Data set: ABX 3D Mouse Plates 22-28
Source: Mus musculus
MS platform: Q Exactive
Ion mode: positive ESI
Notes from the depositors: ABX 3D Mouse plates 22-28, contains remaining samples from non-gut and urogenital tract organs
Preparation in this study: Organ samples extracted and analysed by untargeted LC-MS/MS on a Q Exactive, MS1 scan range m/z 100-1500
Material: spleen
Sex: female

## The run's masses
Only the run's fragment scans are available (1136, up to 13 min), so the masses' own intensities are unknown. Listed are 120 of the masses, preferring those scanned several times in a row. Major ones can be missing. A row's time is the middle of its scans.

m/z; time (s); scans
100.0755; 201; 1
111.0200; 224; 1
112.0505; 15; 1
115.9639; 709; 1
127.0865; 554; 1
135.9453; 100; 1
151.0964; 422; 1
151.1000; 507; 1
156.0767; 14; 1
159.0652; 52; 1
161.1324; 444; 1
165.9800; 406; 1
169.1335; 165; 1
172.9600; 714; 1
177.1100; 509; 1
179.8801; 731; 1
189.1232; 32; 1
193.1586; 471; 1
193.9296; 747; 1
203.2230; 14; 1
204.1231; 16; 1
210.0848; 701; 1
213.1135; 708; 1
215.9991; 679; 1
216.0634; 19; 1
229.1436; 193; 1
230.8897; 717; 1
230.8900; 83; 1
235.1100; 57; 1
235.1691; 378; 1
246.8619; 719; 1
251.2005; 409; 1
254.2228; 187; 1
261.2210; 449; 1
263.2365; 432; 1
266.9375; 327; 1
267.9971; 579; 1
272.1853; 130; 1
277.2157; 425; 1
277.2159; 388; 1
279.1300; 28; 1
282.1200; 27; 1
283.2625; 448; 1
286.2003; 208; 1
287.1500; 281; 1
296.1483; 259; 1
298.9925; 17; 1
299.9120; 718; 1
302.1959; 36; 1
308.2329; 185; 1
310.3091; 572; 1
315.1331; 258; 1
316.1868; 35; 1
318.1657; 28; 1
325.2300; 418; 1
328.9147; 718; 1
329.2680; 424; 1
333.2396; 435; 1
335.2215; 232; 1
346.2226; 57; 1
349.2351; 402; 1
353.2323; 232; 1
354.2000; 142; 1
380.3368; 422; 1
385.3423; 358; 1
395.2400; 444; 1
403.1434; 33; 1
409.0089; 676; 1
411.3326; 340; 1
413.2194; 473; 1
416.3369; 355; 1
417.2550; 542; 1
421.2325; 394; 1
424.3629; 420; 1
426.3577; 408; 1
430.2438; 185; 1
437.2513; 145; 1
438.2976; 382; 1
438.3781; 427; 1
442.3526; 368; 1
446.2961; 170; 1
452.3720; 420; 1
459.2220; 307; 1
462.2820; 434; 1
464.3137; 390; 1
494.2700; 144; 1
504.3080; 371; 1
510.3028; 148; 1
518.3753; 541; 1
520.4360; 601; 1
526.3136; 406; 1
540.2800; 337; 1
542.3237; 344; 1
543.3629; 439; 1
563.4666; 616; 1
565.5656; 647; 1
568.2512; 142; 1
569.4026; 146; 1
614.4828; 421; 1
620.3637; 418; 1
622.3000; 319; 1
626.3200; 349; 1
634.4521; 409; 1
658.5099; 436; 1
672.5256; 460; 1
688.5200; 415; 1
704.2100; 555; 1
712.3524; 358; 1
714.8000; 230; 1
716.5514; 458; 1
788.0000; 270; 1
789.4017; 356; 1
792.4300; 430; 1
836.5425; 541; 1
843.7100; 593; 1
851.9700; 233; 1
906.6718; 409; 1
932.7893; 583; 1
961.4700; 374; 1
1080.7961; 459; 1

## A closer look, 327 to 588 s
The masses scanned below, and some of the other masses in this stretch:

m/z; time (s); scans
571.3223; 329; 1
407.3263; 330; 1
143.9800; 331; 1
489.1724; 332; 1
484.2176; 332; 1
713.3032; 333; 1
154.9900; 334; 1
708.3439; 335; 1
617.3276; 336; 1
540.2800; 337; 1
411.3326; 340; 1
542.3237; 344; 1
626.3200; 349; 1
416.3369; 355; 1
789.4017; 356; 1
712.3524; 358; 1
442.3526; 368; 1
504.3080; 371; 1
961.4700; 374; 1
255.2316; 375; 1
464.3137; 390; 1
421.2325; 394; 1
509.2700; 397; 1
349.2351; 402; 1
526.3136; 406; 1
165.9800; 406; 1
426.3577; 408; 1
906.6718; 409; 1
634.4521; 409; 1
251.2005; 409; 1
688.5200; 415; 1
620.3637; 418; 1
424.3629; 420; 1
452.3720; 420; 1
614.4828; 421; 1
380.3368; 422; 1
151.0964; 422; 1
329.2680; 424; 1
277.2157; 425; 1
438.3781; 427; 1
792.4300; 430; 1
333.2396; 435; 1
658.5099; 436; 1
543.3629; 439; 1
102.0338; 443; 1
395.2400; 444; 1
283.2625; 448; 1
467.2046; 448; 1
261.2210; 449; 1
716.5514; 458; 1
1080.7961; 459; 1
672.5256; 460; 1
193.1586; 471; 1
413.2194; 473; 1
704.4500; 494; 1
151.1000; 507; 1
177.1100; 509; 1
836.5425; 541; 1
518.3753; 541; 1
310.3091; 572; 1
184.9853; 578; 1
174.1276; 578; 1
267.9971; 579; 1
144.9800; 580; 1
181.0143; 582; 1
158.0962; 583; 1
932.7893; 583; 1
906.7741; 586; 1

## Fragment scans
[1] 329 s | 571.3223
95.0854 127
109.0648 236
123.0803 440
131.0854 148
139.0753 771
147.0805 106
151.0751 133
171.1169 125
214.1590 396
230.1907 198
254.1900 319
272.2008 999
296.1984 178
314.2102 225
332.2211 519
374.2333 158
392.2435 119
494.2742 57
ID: Ion formula probably C28H47N2O10+. Confidence 0.60.
Fragment ions:
494.2742 C26H40NO8+ loss of C2H7NO2
392.2435 C22H34NO5+
374.2333 C22H32NO4+
332.2211 C20H30NO3+
314.2102 C20H28NO2+
296.1984 C17H28O4+•
272.2008 C18H26NO+
254.1900 C18H24N+
230.1907 C16H24N+
214.1590 C15H20N+
171.1169 C13H15+
151.0751 C9H11O2+
147.0805 C10H11O+
139.0753 C8H11O2+
131.0854 C10H11+
123.0803 C8H11O+
109.0648 C7H9O+
95.0854 C7H11+

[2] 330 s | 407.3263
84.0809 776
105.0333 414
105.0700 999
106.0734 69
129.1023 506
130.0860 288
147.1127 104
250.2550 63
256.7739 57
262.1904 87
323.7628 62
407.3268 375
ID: A weak lead: FA 18:3 amide of lysine, C24H42N2O3, [M+H]+. Confidence 0.67.
Fragment ions:
407.3268 precursor
147.1127 C6H15N2O2+
130.0860 C6H12NO2+
129.1023 C6H13N2O+
105.0700 C8H9+
105.0333 C7H5O+
84.0809 C5H10N+

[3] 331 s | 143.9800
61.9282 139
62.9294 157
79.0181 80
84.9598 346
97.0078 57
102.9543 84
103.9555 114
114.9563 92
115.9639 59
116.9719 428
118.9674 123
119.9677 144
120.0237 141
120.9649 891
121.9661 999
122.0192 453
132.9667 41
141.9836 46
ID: Likely inorganic or metal-containing ion. Confidence 0.80.

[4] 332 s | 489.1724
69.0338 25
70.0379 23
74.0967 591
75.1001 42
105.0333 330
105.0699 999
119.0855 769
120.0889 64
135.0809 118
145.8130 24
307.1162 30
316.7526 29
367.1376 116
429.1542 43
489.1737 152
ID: By mass alone: 135.0809 C9H11O+, 119.0855 C9H11+, 105.0699 C8H9+, 74.0967 C4H12N+.

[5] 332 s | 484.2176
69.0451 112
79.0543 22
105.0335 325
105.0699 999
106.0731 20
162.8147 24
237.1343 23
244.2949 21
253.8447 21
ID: By mass alone: 105.0699 C8H9+, 69.0451 C3H5N2+.

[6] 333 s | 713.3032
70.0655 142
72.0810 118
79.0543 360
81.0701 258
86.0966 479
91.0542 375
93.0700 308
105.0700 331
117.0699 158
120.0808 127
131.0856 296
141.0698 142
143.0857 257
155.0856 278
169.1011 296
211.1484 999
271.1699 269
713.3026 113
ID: By mass alone: 169.1011 C13H13+, 155.0856 C12H11+, 143.0857 C11H11+, 141.0698 C11H9+, 131.0856 C10H11+, 120.0808 C8H10N+, 117.0699 C9H9+, 105.0700 C8H9+, 93.0700 C7H9+, 91.0542 C7H7+, 86.0966 C5H12N+, 81.0701 C6H9+, 79.0543 C6H7+, 72.0810 C4H10N+, 70.0655 C4H8N+.

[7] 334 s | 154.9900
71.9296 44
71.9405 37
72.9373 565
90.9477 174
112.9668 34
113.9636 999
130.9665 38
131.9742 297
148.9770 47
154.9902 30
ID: Likely inorganic or metal-containing ion. Confidence 0.80.

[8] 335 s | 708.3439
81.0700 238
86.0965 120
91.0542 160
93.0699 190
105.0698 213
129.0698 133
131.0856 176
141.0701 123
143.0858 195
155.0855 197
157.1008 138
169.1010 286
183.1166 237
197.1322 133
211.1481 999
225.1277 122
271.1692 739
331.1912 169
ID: C32H54NO16+; most likely C32H50O16 as [M+NH4]+. No structure assigned. Confidence 0.84.
Fragment ions:
331.1912 C20H27O4+
271.1692 C18H23O2+
225.1277 C16H17O+
211.1481 C16H19+
197.1322 C15H17+
183.1166 C14H15+
169.1010 C13H13+
157.1008 C12H13+
155.0855 C12H11+
143.0858 C11H11+
141.0701 C11H9+
131.0856 C10H11+
129.0698 C10H9+
105.0698 C8H9+
93.0699 C7H9+
91.0542 C7H7+
81.0700 C6H9+

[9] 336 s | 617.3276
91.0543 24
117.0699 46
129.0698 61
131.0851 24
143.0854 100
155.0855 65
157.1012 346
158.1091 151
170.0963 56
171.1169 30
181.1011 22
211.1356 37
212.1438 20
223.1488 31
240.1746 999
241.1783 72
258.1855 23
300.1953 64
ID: By mass alone: 170.0963 C12H12N+, 157.1012 C12H13+, 155.0855 C12H11+, 143.0854 C11H11+, 129.0698 C10H9+. Candidate ion formulas, none certain: C29H49N2O12+, score 0.27.

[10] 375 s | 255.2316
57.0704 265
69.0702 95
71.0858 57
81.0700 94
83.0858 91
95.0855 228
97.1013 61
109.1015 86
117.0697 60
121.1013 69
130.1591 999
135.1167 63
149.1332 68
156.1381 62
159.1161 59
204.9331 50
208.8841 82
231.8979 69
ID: Composition C16H31O2+; not identified further. Some main peaks are unassigned, so the spectrum may be mixed.

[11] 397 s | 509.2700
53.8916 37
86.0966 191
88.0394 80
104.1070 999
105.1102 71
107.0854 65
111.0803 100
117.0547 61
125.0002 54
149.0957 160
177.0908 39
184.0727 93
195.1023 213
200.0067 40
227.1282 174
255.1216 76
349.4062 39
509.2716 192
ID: By mass alone: 117.0547 C5H9O3+, 111.0803 C7H11O+, 107.0854 C8H11+, 104.1070 C5H14NO+, 88.0394 C3H6NO2+, 86.0966 C5H12N+.

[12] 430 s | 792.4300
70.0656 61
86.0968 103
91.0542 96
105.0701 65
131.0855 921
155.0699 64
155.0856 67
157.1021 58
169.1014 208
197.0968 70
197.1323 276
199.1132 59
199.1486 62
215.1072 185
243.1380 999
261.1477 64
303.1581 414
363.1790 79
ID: By mass alone: 169.1014 C13H13+, 155.0856 C12H11+, 131.0855 C10H11+, 105.0701 C8H9+, 91.0542 C7H7+, 86.0968 C5H12N+, 70.0656 C4H8N+.

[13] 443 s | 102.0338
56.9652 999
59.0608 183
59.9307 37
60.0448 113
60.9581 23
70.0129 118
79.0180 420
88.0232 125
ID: Unknown.

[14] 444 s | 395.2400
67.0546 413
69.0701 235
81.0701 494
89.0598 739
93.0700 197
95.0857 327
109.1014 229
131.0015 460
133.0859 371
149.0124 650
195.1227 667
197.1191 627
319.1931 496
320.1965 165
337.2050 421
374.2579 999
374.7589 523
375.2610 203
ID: Ion formula probably C20H36NaO6+.

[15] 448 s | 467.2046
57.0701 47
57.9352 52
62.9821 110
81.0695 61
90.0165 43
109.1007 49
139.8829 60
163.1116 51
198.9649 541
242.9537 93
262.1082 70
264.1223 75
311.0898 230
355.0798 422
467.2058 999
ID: By mass alone: 163.1116 C11H15O+, 109.1007 C8H13+, 81.0695 C6H9+, 57.0701 C4H9+.

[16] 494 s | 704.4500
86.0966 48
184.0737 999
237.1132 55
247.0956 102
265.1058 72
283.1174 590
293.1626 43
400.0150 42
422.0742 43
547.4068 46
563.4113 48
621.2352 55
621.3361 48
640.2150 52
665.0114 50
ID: C36H67NO10P+; most likely C36H66NO10P as [M+H]+. No structure assigned. Confidence 0.73.
Fragment ions:
283.1174 C14H19O6+
247.0956 C14H15O4+
184.0737 C5H15NO4P+
86.0966 C5H12N+

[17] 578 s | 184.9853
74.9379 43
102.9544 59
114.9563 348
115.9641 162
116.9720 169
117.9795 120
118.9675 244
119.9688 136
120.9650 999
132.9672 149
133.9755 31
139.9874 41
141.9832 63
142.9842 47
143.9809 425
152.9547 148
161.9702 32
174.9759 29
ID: Likely inorganic or metal-containing ion. Confidence 0.80.

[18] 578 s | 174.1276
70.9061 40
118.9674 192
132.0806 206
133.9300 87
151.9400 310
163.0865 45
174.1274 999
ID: Ion formula probably C12H16N+. A better scan would help confirm this.

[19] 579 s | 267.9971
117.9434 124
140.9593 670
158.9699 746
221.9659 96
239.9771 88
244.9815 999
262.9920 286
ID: Likely inorganic or metal-containing ion. Confidence 0.80.

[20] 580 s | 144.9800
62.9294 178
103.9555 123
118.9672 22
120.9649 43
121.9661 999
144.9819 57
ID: Likely inorganic or metal-containing ion. Confidence 0.80.

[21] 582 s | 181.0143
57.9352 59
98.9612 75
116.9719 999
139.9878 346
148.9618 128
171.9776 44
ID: Likely inorganic or metal-containing ion. Confidence 0.80.

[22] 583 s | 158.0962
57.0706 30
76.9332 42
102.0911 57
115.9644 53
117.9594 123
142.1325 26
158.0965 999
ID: Likely inorganic or metal-containing ion. A better scan would help confirm this. Confidence 0.78.

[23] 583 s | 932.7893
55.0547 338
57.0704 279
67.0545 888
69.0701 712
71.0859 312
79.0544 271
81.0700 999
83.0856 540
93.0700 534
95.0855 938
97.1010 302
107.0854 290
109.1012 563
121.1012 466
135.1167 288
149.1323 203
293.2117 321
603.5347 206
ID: Ion formula probably C57H106NO8+.
Fragment ions:
603.5347 C39H71O4+
293.2117 C18H29O3+
149.1323 C11H17+
135.1167 C10H15+
121.1012 C9H13+
109.1012 C8H13+
107.0854 C8H11+
97.1010 C7H13+
95.0855 C7H11+
93.0700 C7H9+
83.0856 C6H11+
81.0700 C6H9+
79.0544 C6H7+
71.0859 C5H11+
69.0701 C5H9+
67.0545 C5H7+
57.0704 C4H9+
55.0547 C4H7+

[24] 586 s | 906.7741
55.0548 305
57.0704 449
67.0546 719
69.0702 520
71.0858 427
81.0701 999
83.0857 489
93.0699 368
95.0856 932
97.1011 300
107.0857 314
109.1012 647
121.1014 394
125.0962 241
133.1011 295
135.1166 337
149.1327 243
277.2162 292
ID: Ion formula probably C55H104NO8+.
Fragment ions:
277.2162 C18H29O2+
149.1327 C11H17+
135.1166 C10H15+
133.1011 C10H13+
125.0962 C8H13O+
121.1014 C9H13+
109.1012 C8H13+
107.0857 C8H11+
97.1011 C7H13+
95.0856 C7H11+
93.0699 C7H9+
83.0857 C6H11+
81.0701 C6H9+
71.0858 C5H11+
69.0702 C5H9+
67.0546 C5H7+
57.0704 C4H9+
55.0548 C4H7+

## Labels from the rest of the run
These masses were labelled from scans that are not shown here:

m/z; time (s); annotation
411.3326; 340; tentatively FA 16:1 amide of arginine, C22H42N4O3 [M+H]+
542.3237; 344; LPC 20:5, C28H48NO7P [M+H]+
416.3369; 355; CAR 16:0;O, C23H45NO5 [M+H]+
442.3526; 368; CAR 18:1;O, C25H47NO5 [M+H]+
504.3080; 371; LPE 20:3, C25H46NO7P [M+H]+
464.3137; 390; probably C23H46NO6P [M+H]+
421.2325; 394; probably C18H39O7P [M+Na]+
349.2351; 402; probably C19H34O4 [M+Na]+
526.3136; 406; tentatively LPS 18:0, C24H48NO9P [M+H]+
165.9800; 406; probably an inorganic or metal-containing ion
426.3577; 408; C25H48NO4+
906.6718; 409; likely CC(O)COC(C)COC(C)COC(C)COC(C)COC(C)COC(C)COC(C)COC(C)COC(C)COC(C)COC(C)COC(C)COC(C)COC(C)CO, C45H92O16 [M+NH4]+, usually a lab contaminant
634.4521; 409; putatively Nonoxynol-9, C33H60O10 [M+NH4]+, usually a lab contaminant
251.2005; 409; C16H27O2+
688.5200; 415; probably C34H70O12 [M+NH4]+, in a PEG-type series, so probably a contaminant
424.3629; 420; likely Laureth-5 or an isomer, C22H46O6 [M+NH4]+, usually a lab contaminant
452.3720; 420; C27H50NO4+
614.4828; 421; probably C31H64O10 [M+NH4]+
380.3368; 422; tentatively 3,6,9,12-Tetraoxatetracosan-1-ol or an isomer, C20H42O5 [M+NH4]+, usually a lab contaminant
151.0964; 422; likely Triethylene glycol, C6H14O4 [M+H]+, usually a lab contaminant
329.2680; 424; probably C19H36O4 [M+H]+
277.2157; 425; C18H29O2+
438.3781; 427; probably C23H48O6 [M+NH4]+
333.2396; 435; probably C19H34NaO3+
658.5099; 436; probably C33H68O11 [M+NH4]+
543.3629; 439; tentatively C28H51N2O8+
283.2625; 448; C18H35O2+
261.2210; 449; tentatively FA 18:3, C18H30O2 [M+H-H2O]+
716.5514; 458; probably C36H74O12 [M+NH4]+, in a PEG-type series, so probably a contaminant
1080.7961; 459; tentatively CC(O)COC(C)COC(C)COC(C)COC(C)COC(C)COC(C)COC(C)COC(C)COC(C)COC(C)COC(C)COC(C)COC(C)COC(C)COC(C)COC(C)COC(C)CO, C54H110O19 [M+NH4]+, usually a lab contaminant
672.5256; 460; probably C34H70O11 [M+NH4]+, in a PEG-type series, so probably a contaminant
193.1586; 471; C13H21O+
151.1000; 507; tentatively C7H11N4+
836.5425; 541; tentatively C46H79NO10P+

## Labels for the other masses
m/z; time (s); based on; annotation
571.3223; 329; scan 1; tentatively C28H47N2O10+
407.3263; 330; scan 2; tentatively FA 18:3 amide of lysine, C24H42N2O3 [M+H]+
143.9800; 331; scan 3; probably an inorganic or metal-containing ion
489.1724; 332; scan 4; no label
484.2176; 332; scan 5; no label
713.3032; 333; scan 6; no label
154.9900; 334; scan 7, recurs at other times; probably an inorganic or metal-containing ion (perhaps background, or a peak's tail)
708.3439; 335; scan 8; probably C32H50O16 [M+NH4]+
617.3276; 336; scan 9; no label
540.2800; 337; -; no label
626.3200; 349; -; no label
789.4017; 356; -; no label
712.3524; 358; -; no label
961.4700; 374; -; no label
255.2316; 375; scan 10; probably C16H31O2+ (the spectrum may be mixed)
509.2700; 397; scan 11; no label
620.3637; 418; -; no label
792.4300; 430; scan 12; no label
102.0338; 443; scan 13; no label
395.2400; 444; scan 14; tentatively C20H36NaO6+
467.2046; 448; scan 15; no label
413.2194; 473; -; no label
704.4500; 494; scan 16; probably C36H66NO10P [M+H]+
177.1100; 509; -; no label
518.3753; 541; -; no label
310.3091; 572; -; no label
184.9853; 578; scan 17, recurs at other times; probably an inorganic or metal-containing ion (perhaps background, or a peak's tail)
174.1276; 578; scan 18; tentatively C12H16N+
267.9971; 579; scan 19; probably an inorganic or metal-containing ion
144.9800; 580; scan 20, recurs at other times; probably an inorganic or metal-containing ion (perhaps background, or a peak's tail)
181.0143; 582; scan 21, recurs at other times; probably an inorganic or metal-containing ion (perhaps background, or a peak's tail)
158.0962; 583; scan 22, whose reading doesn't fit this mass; no label
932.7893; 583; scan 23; tentatively C57H106NO8+
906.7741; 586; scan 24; tentatively C55H104NO8+